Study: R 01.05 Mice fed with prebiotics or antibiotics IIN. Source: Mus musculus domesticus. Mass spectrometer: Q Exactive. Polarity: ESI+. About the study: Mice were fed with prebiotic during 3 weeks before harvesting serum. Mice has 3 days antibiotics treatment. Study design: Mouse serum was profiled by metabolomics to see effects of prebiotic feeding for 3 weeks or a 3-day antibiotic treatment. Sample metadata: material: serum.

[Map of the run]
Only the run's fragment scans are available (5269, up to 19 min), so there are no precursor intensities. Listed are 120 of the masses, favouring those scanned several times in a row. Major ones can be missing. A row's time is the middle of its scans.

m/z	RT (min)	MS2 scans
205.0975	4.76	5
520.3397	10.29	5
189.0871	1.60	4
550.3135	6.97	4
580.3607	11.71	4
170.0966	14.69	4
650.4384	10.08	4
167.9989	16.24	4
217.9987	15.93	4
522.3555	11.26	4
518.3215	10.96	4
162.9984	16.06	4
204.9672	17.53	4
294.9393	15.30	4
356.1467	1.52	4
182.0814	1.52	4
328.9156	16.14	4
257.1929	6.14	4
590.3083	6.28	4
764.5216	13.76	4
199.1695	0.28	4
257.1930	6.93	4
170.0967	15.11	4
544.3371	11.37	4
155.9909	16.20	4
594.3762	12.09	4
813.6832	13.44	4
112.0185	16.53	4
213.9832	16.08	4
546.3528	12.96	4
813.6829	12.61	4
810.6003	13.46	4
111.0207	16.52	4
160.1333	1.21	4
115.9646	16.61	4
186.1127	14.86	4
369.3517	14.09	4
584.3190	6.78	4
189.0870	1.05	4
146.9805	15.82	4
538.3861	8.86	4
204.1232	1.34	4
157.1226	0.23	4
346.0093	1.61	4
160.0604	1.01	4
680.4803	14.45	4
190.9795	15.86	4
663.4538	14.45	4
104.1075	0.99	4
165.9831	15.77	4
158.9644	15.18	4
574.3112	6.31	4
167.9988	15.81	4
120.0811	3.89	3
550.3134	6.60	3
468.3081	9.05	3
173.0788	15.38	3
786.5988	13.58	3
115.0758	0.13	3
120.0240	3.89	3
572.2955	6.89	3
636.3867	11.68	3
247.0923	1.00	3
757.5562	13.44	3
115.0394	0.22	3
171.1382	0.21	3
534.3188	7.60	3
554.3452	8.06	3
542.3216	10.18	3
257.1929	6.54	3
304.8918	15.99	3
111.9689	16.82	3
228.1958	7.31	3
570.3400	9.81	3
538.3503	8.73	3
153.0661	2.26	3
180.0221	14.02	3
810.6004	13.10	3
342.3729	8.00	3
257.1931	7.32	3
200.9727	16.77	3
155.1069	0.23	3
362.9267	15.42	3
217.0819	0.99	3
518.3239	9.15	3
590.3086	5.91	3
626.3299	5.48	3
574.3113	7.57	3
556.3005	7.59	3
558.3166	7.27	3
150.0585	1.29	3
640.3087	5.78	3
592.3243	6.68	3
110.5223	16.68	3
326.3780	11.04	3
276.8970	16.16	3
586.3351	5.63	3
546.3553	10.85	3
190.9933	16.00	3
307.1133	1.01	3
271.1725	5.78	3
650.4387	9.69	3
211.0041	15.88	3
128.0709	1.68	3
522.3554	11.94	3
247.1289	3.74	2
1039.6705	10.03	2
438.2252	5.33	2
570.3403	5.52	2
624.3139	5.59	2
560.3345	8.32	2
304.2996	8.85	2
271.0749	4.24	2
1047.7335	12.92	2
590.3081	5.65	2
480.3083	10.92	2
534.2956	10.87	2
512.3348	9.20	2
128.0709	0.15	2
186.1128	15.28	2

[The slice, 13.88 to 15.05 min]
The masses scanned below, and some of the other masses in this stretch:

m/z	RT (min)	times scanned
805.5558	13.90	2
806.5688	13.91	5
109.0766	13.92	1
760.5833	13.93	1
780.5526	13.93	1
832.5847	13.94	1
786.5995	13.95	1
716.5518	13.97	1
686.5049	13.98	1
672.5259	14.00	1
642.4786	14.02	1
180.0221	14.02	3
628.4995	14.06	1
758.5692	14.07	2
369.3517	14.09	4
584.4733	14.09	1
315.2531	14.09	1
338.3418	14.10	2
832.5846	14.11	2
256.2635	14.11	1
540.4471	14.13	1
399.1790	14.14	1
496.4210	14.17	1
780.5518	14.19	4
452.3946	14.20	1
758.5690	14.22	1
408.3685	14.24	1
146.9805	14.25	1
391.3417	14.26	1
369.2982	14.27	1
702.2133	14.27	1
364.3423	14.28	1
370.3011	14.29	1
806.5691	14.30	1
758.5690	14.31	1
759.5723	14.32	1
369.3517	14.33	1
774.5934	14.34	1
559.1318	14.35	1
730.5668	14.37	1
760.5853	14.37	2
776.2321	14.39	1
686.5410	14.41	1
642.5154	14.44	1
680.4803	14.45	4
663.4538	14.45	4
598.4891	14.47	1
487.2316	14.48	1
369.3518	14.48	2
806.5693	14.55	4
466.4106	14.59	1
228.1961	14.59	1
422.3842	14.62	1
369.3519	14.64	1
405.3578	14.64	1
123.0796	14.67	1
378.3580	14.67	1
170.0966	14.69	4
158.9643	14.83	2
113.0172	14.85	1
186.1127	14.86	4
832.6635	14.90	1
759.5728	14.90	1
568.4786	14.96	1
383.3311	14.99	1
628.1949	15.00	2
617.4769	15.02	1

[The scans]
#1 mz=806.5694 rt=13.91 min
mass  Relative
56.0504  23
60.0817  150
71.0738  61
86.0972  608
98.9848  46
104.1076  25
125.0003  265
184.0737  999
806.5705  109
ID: Fragments are those of a phosphatidylcholine. Mass fits PC 38:6, C46H80NO8P, as [M+H]+.
Fragment ions:
806.5705: C46H81NO8P+ precursor
184.0737: C5H15NO4P+
125.0003: C2H6O4P+
98.9848: H4O4P+
86.0972: C5H12N+
60.0817: C3H10N+

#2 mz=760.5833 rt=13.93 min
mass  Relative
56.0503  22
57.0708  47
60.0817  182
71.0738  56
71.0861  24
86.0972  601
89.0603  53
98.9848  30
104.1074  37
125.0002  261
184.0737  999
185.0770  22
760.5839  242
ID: Level 3: PC 34:1 | C42H82NO8P | [M+H]+.
Fragment ions:
760.5839: C42H83NO8P+ precursor
184.0737: C5H15NO4P+
125.0002: C2H6O4P+
86.0972: C5H12N+
60.0817: C3H10N+
57.0708: C4H9+

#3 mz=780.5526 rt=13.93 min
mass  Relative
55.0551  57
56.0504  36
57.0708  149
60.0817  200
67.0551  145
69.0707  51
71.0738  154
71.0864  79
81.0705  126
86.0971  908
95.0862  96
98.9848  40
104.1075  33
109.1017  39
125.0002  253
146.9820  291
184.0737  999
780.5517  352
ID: Composition C42H80NNaO8P+; not identified further. This ion alone may not settle the call. Confidence 0.97.
Fragment ions:
780.5517: C42H80NNaO8P+ precursor
146.9820: C2H5NaO4P+
95.0862: C7H11+
86.0971: C5H12N+
81.0705: C6H9+
71.0864: C5H11+
69.0707: C5H9+
67.0551: C5H7+
60.0817: C3H10N+
57.0708: C4H9+
55.0551: C4H7+

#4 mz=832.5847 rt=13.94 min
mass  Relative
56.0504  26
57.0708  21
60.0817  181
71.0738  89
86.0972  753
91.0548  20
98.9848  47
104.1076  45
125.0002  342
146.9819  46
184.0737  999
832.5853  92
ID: [M+H]+ of PC 40:7, C48H82NO8P. Confidence 0.93.
Fragment ions:
832.5853: C48H83NO8P+ precursor
184.0737: C5H15NO4P+
125.0002: C2H6O4P+
104.1076: C5H14NO+
98.9848: H4O4P+
86.0972: C5H12N+
60.0817: C3H10N+

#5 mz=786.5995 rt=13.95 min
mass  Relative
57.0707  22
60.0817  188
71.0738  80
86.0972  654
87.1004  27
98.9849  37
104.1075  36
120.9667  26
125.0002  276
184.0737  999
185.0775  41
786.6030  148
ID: [M+H]+ of PC 36:2, C44H84NO8P (rule-based lipid annotation).
Fragment ions:
786.6030: C44H85NO8P+ precursor
184.0737: C5H15NO4P+
125.0002: C2H6O4P+
86.0972: C5H12N+
60.0817: C3H10N+

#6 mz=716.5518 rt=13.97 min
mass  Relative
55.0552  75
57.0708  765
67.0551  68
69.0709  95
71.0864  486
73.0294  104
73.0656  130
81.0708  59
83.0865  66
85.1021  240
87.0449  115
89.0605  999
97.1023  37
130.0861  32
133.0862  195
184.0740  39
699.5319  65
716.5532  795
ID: [M+NH4]+ of C36H74O12; a weak lead is CCCCCCCCCCCCCCOCCOCCOCCOCCOCCOCCOCCOCCOCCOCCOCCO or something close to it. Confidence 0.55.
Fragment ions:
716.5532: C36H78NO12+ precursor
133.0862: C6H13O3+
89.0605: C4H9O2+
87.0449: C4H7O2+
85.1021: C6H13+
83.0865: C6H11+
81.0708: C6H9+
73.0656: C4H9O+
73.0294: C3H5O2+
71.0864: C5H11+
69.0709: C5H9+
67.0551: C5H7+
57.0708: C4H9+
55.0552: C4H7+

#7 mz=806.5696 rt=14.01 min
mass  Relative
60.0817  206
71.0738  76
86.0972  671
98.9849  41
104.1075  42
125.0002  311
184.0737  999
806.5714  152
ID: phosphatidylcholine; PC 38:6; C46H80NO8P; [M+H]+. Only the total of carbons and double bonds is known.
Fragment ions:
806.5714: C46H81NO8P+ precursor
184.0737: C5H15NO4P+
125.0002: C2H6O4P+
104.1075: C5H14NO+
98.9849: H4O4P+
86.0972: C5H12N+
60.0817: C3H10N+

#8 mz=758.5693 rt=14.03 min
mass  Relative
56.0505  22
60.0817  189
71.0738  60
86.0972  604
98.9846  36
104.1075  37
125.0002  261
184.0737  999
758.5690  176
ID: phosphatidylcholine; PC 34:2; C42H80NO8P; [M+H]+. Only the total of carbons and double bonds is known.
Fragment ions:
758.5690: C42H81NO8P+ precursor
184.0737: C5H15NO4P+
125.0002: C2H6O4P+
86.0972: C5H12N+
60.0817: C3H10N+

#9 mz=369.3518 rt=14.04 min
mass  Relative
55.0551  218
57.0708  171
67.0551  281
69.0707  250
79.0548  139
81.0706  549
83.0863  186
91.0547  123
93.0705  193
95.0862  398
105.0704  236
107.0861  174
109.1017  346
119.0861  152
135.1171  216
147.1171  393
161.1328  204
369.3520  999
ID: Composition C27H45+; not identified further. Confidence 1.00. Class: Steroids and steroid derivatives.
Fragment ions:
369.3520: C27H45+ precursor
161.1328: C12H17+
147.1171: C11H15+
135.1171: C10H15+
119.0861: C9H11+
109.1017: C8H13+
107.0861: C8H11+
105.0704: C8H9+
95.0862: C7H11+
93.0705: C7H9+
91.0547: C7H7+
83.0863: C6H11+
81.0706: C6H9+
79.0548: C6H7+
69.0707: C5H9+
67.0551: C5H7+
57.0708: C4H9+
55.0551: C4H7+

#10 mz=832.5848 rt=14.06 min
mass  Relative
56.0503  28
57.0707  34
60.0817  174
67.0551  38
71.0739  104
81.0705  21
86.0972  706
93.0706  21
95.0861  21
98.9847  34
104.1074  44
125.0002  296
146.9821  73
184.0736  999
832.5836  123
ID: [M+H]+ of PC 40:7, C48H82NO8P. Confidence 0.93.
Fragment ions:
832.5836: C48H83NO8P+ precursor
184.0736: C5H15NO4P+
125.0002: C2H6O4P+
104.1074: C5H14NO+
86.0972: C5H12N+
60.0817: C3H10N+

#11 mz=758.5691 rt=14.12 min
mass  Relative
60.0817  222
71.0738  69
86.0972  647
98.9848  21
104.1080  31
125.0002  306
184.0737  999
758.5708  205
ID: Level 3: PC 34:2 | C42H80NO8P | [M+H]+.
Fragment ions:
758.5708: C42H81NO8P+ precursor
184.0737: C5H15NO4P+
125.0002: C2H6O4P+
86.0972: C5H12N+
60.0817: C3H10N+

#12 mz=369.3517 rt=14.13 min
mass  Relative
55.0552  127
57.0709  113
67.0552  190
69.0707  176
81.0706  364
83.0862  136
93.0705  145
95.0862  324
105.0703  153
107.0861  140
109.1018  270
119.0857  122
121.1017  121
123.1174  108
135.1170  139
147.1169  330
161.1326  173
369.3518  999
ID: Composition C27H45+; not identified further. Confidence 1.00. Class: Steroids and steroid derivatives.
Fragment ions:
369.3518: C27H45+ precursor
161.1326: C12H17+
147.1169: C11H15+
135.1170: C10H15+
123.1174: C9H15+
121.1017: C9H13+
119.0857: C9H11+
109.1018: C8H13+
107.0861: C8H11+
105.0703: C8H9+
95.0862: C7H11+
93.0705: C7H9+
83.0862: C6H11+
81.0706: C6H9+
69.0707: C5H9+
67.0552: C5H7+
57.0709: C4H9+
55.0552: C4H7+

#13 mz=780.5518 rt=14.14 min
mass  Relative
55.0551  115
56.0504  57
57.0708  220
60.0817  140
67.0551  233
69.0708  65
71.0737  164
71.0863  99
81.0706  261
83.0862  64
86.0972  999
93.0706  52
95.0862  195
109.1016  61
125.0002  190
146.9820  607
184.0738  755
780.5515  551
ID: [M+Na]+ of PC 34:2, C42H80NO8P. This ion alone may not settle the call. Confidence 0.93.
Fragment ions:
780.5515: C42H80NNaO8P+ precursor
146.9820: C2H5NaO4P+
109.1016: C8H13+
95.0862: C7H11+
93.0706: C7H9+
86.0972: C5H12N+
83.0862: C6H11+
81.0706: C6H9+
71.0863: C5H11+
69.0708: C5H9+
67.0551: C5H7+
60.0817: C3H10N+
57.0708: C4H9+
56.0504: C3H6N+
55.0551: C4H7+

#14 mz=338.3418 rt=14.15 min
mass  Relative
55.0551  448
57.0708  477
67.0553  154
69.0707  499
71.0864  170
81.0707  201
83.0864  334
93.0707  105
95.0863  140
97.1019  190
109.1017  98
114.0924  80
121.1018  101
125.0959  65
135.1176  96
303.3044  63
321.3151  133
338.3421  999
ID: Likely formula C22H43NO ([M+H]+, ion C22H44NO+). Confidence 0.96.
Fragment ions:
338.3421: C22H44NO+ precursor
135.1176: C10H15+
125.0959: C8H13O+
121.1018: C9H13+
114.0924: C6H12NO+
109.1017: C8H13+
97.1019: C7H13+
95.0863: C7H11+
93.0707: C7H9+
83.0864: C6H11+
81.0707: C6H9+
71.0864: C5H11+
69.0707: C5H9+
67.0553: C5H7+
57.0708: C4H9+
55.0551: C4H7+

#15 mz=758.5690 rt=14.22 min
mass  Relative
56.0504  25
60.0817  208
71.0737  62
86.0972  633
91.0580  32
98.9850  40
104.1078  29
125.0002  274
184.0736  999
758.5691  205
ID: [M+H]+ of PC 34:2, C42H80NO8P (rule-based lipid annotation).
Fragment ions:
758.5691: C42H81NO8P+ precursor
184.0736: C5H15NO4P+
125.0002: C2H6O4P+
98.9850: H4O4P+
86.0972: C5H12N+
60.0817: C3H10N+

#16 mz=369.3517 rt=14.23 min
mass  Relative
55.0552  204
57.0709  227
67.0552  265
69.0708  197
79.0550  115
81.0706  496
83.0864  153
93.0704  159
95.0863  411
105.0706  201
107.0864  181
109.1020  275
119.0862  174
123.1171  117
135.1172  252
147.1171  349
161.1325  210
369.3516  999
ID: Composition C27H45+; not identified further. Confidence 1.00.
Fragment ions:
369.3516: C27H45+ precursor
161.1325: C12H17+
147.1171: C11H15+
135.1172: C10H15+
123.1171: C9H15+
119.0862: C9H11+
109.1020: C8H13+
107.0864: C8H11+
105.0706: C8H9+
95.0863: C7H11+
93.0704: C7H9+
83.0864: C6H11+
81.0706: C6H9+
79.0550: C6H7+
69.0708: C5H9+
67.0552: C5H7+
57.0709: C4H9+
55.0552: C4H7+

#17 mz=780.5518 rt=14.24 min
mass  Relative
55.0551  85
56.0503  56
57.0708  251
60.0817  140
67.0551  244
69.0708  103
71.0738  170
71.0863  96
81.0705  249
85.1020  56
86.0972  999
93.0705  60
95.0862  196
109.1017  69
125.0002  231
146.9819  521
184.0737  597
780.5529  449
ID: [M+Na]+ of PC 34:2, C42H80NO8P. This ion alone may not settle the call. Confidence 0.93.
Fragment ions:
780.5529: C42H80NNaO8P+ precursor
146.9819: C2H5NaO4P+
109.1017: C8H13+
95.0862: C7H11+
93.0705: C7H9+
86.0972: C5H12N+
85.1020: C6H13+
81.0705: C6H9+
71.0863: C5H11+
69.0708: C5H9+
67.0551: C5H7+
60.0817: C3H10N+
57.0708: C4H9+
56.0503: C3H6N+
55.0551: C4H7+

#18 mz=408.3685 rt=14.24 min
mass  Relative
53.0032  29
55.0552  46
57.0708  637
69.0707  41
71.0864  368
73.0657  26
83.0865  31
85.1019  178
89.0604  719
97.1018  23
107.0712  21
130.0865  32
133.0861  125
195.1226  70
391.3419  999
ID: [M+NH4]+ of C22H46O5; a weak lead is 2-[2-[2-(2-tetradecoxyethoxy)ethoxy]ethoxy]ethanol, CCCCCCCCCCCCCCOCCOCCOCCOCCO or something close to it. Confidence 0.51. Class: Organooxygen compounds.
Fragment ions:
391.3419: C22H47O5+ loss of NH3
195.1226: C8H19O5+
85.1019: C6H13+
71.0864: C5H11+
69.0707: C5H9+
57.0708: C4H9+
55.0552: C4H7+

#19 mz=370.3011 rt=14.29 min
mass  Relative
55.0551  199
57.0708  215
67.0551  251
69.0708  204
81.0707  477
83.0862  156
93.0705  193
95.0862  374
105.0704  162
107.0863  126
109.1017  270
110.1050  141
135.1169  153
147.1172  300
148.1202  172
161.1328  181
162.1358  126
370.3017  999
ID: Not annotated.

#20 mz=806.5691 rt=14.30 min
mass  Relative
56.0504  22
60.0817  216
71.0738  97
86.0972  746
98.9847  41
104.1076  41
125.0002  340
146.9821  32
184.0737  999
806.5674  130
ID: [M+H]+ of PC 38:6, C46H80NO8P. Confidence 0.92.
Fragment ions:
806.5674: C46H81NO8P+ precursor
184.0737: C5H15NO4P+
125.0002: C2H6O4P+
104.1076: C5H14NO+
98.9847: H4O4P+
86.0972: C5H12N+
60.0817: C3H10N+

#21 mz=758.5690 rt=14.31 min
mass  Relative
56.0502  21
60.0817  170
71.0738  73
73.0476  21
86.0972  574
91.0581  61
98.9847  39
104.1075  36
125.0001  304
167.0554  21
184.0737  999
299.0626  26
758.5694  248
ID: [M+H]+ of PC 34:2, C42H80NO8P (rule-based lipid annotation).
Fragment ions:
758.5694: C42H81NO8P+ precursor
184.0737: C5H15NO4P+
125.0001: C2H6O4P+
86.0972: C5H12N+
60.0817: C3H10N+

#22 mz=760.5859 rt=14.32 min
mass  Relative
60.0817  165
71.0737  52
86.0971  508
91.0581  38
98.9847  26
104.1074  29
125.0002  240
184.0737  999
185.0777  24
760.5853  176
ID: PC 34:1, C42H82NO8P, [M+H]+; phosphatidylcholine by its class-specific fragments. Sum composition; the individual chains are not resolved.
Fragment ions:
760.5853: C42H83NO8P+ precursor
184.0737: C5H15NO4P+
125.0002: C2H6O4P+
86.0971: C5H12N+
60.0817: C3H10N+

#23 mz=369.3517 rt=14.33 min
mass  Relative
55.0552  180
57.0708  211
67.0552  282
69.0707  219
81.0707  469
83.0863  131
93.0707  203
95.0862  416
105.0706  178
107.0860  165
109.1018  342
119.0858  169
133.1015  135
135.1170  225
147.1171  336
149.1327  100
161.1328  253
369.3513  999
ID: Composition C27H45+; not identified further. Confidence 1.00. Class: Steroids and steroid derivatives.
Fragment ions:
369.3513: C27H45+ precursor
161.1328: C12H17+
149.1327: C11H17+
147.1171: C11H15+
135.1170: C10H15+
133.1015: C10H13+
119.0858: C9H11+
109.1018: C8H13+
107.0860: C8H11+
105.0706: C8H9+
95.0862: C7H11+
93.0707: C7H9+
83.0863: C6H11+
81.0707: C6H9+
69.0707: C5H9+
67.0552: C5H7+
57.0708: C4H9+
55.0552: C4H7+

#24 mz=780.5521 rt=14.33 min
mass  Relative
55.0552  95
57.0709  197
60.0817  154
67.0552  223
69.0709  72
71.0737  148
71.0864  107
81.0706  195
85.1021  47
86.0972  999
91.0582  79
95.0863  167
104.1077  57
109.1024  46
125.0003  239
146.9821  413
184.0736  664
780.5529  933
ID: [M+Na]+ of PC 34:2, C42H80NO8P. This ion alone may not settle the call. Confidence 0.93.
Fragment ions:
780.5529: C42H80NNaO8P+ precursor
146.9821: C2H5NaO4P+
109.1024: C8H13+
104.1077: C5H14NO+
95.0863: C7H11+
86.0972: C5H12N+
85.1021: C6H13+
81.0706: C6H9+
71.0864: C5H11+
69.0709: C5H9+
67.0552: C5H7+
60.0817: C3H10N+
57.0709: C4H9+
55.0552: C4H7+

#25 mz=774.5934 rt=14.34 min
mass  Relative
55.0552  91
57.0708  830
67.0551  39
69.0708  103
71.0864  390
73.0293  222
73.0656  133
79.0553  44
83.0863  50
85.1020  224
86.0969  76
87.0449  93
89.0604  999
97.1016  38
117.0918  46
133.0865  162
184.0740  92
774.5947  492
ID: Likely formula C39H80O13 ([M+NH4]+, ion C39H84NO13+). Confidence 0.77.
Fragment ions:
774.5947: C39H84NO13+ precursor
133.0865: C6H13O3+
117.0918: C6H13O2+
89.0604: C4H9O2+
87.0449: C4H7O2+
85.1020: C6H13+
83.0863: C6H11+
79.0553: C6H7+
73.0656: C4H9O+
73.0293: C3H5O2+
71.0864: C5H11+
69.0708: C5H9+
57.0708: C4H9+
55.0552: C4H7+
Chance of each structure for C39H80O13 [M+NH4]+:
0.08 CCCCCCCCCCCCCCCOCCOCCOCCOCCOCCOCCOCCOCCOCCOCCOCCOCCO
0.03 CCCCCCCCCCCCCOCC(C)OCC(C)OCCOCCOCCOCCOCCOCCOCCOCCOCCOCCO (in silico)
0.03 CCCCCCCCCCCCOCC(C)OCC(C)OCC(C)OCCOCCOCCOCCOCCOCCOCCOCCOCCO (in silico)
0.86 something else

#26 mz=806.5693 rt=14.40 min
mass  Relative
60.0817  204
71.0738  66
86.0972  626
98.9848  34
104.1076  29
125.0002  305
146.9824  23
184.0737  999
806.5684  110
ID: [M+H]+ of PC 38:6, C46H80NO8P. Confidence 0.99.
Fragment ions:
806.5684: C46H81NO8P+ precursor
184.0737: C5H15NO4P+
125.0002: C2H6O4P+
86.0972: C5H12N+
60.0817: C3H10N+

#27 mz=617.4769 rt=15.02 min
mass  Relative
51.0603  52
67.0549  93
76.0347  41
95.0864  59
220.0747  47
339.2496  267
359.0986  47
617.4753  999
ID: No confident match or formula.

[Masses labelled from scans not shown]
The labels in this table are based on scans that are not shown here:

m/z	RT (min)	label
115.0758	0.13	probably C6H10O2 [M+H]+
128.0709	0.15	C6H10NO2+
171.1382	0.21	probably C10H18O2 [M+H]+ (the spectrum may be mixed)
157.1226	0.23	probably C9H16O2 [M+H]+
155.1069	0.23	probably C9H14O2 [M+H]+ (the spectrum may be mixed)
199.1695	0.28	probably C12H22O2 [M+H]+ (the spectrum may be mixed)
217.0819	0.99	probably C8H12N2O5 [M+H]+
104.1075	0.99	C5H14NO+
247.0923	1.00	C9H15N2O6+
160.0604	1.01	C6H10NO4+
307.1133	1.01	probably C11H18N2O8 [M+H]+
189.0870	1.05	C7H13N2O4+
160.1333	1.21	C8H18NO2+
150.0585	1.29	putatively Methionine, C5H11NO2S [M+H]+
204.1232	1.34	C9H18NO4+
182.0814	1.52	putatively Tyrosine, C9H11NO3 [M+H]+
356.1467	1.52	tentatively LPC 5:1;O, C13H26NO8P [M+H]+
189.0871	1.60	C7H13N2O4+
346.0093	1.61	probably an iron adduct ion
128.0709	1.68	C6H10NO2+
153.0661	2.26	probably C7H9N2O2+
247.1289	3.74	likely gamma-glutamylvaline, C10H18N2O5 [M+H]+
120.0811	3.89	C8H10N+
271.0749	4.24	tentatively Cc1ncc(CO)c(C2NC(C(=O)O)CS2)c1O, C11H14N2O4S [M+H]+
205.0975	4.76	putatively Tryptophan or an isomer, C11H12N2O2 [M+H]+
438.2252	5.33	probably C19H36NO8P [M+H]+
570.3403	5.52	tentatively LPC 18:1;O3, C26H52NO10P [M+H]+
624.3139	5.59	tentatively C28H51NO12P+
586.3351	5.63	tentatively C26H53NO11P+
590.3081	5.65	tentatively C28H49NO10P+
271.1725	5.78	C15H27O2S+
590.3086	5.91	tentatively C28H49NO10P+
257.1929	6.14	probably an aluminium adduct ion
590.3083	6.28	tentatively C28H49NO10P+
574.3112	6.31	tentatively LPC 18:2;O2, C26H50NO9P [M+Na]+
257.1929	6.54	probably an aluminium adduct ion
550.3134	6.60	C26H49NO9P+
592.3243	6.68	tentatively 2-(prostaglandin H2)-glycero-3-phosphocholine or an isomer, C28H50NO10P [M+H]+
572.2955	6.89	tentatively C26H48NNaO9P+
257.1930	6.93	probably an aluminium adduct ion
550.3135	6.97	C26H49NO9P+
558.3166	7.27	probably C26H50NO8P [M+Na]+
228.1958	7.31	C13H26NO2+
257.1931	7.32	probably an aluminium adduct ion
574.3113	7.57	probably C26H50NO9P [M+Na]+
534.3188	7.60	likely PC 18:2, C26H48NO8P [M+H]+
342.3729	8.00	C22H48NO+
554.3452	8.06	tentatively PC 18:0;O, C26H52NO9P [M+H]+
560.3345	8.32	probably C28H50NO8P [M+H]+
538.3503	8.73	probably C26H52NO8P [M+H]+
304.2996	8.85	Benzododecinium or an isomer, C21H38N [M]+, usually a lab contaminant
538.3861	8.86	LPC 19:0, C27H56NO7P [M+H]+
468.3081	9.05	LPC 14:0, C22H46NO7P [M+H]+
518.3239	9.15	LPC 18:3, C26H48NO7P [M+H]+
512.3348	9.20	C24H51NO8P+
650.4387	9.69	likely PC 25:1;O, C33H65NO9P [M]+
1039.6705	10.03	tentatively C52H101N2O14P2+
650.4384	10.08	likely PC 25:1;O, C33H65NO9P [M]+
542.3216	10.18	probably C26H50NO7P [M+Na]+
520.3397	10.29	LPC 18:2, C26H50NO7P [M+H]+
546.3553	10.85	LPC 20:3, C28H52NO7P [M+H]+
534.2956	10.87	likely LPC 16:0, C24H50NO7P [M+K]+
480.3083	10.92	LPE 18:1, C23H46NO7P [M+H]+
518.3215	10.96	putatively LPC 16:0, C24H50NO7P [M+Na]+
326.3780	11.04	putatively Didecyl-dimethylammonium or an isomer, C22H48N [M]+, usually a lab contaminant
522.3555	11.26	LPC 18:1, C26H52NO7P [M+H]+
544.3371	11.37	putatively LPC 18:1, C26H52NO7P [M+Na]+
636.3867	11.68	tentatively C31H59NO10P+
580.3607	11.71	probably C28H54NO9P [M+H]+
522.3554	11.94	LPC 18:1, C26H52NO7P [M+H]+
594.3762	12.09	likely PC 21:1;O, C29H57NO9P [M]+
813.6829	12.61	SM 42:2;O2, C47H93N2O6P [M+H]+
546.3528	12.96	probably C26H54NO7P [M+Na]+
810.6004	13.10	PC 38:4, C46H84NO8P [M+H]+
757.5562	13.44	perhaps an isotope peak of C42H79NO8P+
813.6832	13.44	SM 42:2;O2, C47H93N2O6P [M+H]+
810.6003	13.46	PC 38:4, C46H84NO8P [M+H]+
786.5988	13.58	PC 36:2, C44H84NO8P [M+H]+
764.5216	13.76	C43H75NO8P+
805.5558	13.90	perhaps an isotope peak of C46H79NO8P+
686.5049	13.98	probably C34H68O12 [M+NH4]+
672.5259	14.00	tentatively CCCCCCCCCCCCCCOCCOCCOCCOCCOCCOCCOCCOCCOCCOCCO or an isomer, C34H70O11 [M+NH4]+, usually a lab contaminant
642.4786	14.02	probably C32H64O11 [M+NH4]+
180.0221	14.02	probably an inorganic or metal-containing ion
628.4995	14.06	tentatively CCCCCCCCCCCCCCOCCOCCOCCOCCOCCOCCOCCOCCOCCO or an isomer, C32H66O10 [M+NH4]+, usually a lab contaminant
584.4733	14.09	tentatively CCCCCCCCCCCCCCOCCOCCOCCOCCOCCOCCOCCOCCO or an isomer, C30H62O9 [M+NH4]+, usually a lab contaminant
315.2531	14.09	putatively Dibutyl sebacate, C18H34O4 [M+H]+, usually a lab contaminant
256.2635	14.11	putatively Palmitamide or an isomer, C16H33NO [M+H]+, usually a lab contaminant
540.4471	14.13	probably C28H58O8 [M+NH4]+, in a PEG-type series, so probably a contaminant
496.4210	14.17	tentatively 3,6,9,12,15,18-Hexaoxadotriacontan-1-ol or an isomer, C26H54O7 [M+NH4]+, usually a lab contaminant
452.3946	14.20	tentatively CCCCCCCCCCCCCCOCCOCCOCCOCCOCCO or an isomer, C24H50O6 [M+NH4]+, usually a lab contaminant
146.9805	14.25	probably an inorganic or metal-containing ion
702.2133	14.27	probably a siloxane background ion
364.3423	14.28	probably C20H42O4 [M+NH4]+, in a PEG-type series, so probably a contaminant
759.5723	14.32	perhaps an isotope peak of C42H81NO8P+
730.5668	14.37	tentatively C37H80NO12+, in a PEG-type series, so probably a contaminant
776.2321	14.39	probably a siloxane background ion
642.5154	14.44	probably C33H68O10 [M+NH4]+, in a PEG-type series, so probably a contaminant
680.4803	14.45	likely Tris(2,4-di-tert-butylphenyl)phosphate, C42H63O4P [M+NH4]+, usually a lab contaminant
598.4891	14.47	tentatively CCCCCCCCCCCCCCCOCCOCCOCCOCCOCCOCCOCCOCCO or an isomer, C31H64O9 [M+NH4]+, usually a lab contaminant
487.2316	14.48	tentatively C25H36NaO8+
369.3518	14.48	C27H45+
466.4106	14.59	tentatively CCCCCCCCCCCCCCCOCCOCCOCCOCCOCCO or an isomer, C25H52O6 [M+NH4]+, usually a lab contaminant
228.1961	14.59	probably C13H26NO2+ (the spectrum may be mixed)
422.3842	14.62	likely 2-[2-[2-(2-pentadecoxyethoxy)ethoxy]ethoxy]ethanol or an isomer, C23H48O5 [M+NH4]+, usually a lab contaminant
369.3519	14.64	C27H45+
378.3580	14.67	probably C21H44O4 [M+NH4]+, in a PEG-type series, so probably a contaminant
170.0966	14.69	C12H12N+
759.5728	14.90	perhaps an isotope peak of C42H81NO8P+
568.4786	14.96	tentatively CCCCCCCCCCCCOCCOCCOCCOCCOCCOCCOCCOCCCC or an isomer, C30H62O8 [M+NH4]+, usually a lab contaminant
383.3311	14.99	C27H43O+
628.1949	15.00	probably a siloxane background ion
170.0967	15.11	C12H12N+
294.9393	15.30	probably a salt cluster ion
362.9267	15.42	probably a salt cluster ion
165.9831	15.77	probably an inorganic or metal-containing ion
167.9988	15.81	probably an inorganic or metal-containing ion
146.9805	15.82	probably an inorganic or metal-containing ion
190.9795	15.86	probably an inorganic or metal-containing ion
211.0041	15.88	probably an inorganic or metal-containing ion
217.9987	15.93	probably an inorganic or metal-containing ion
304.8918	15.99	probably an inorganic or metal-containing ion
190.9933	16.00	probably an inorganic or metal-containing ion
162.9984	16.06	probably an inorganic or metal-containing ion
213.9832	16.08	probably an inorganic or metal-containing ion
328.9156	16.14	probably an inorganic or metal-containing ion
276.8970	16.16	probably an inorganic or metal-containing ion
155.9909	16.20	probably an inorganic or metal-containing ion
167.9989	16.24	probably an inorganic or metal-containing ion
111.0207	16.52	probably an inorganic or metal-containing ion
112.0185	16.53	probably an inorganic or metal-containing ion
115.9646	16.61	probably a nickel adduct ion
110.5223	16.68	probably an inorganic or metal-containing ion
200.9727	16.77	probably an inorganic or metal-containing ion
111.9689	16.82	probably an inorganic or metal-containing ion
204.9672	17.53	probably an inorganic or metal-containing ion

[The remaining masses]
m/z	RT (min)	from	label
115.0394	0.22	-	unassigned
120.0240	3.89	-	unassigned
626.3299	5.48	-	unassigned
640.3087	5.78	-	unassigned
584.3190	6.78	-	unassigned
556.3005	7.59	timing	probably [M+Na]+ of the molecule that gives 534.3188 (likely PC 18:2)
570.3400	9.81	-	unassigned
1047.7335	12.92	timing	probably [2M+H]+ of the molecule that gives 546.3528 (C26H54NO7P)
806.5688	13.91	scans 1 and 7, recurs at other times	PC 38:6, C46H80NO8P [M+H]+ (perhaps background, or a peak's tail)
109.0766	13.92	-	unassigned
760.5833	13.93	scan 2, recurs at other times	PC 34:1, C42H82NO8P [M+H]+ (perhaps background, or a peak's tail)
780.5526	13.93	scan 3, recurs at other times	probably C42H80NNaO8P+ (perhaps background, or a peak's tail)
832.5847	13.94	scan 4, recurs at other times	PC 40:7, C48H82NO8P [M+H]+ (perhaps background, or a peak's tail)
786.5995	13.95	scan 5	PC 36:2, C44H84NO8P [M+H]+
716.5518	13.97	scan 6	tentatively CCCCCCCCCCCCCCOCCOCCOCCOCCOCCOCCOCCOCCOCCOCCOCCO or an isomer, C36H74O12 [M+NH4]+, usually a lab contaminant
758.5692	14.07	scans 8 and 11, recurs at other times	PC 34:2, C42H80NO8P [M+H]+ (perhaps background, or a peak's tail)
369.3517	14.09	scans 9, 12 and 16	C27H45+
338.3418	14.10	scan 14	probably C22H43NO [M+H]+
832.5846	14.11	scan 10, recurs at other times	PC 40:7, C48H82NO8P [M+H]+ (perhaps background, or a peak's tail)
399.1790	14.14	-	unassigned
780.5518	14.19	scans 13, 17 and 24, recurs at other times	likely PC 34:2, C42H80NO8P [M+Na]+ (perhaps background, or a peak's tail)
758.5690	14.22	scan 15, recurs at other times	PC 34:2, C42H80NO8P [M+H]+ (perhaps background, or a peak's tail)
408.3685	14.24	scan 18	tentatively 2-[2-[2-(2-tetradecoxyethoxy)ethoxy]ethoxy]ethanol or an isomer, C22H46O5 [M+NH4]+, usually a lab contaminant
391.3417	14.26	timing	probably [M+H]+ of the molecule that gives 408.3685 (C22H46O5), usually a lab contaminant
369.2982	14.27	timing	probably [M+Na]+ of the molecule that gives 364.3423 (C20H42O4), in a PEG-type series, so probably a contaminant
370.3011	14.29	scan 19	unassigned
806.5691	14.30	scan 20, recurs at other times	PC 38:6, C46H80NO8P [M+H]+ (perhaps background, or a peak's tail)
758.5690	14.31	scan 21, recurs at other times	PC 34:2, C42H80NO8P [M+H]+ (perhaps background, or a peak's tail)
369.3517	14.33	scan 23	C27H45+
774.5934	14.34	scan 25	probably C39H80O13 [M+NH4]+, in a PEG-type series, so probably a contaminant
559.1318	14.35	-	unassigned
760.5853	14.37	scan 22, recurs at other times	PC 34:1, C42H82NO8P [M+H]+ (perhaps background, or a peak's tail)
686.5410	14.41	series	likely a PEG-type polymer or detergent, in a series 44.026 Da apart in neutral mass
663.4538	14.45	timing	probably [M+H]+ of the molecule that gives 680.4803 (likely Tris(2,4-di-tert-butylphenyl)phosphate), usually a lab contaminant
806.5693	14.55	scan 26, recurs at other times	PC 38:6, C46H80NO8P [M+H]+ (perhaps background, or a peak's tail)
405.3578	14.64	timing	probably [M+H]+ of the molecule that gives 422.3842 (C23H48O5), usually a lab contaminant
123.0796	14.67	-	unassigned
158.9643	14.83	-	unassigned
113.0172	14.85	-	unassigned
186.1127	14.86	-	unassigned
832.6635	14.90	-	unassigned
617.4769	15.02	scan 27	unassigned
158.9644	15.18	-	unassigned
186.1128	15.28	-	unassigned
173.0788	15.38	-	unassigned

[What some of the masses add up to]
- At 7.60 min, 2 masses probably come from one molecule, likely PC 18:2 (C26H48NO8P): 534.3188 [M+H]+ and 556.3005 [M+Na]+.
- At 12.96 min, 2 masses probably come from one molecule, C26H54NO7P: 546.3528 [M+Na]+ and 1047.7335 [2M+H]+.
- At 14.24 min, 2 masses probably come from one molecule, tentatively 2-[2-[2-(2-tetradecoxyethoxy)ethoxy]ethoxy]ethanol or an isomer (C22H46O5), usually a lab contaminant: 408.3685 [M+NH4]+ and 391.3417 [M+H]+.
- At 14.28 min, 2 masses probably come from one molecule, C20H42O4, in a PEG-type series, so probably a contaminant: 364.3423 [M+NH4]+ and 369.2982 [M+Na]+.
- At 14.45 min, 2 masses probably come from one molecule, likely Tris(2,4-di-tert-butylphenyl)phosphate (C42H63O4P), usually a lab contaminant: 680.4803 [M+NH4]+ and 663.4538 [M+H]+.
- At 14.62 min, 2 masses probably come from one molecule, likely 2-[2-[2-(2-pentadecoxyethoxy)ethoxy]ethoxy]ethanol or an isomer (C23H48O5), usually a lab contaminant: 422.3842 [M+NH4]+ and 405.3578 [M+H]+.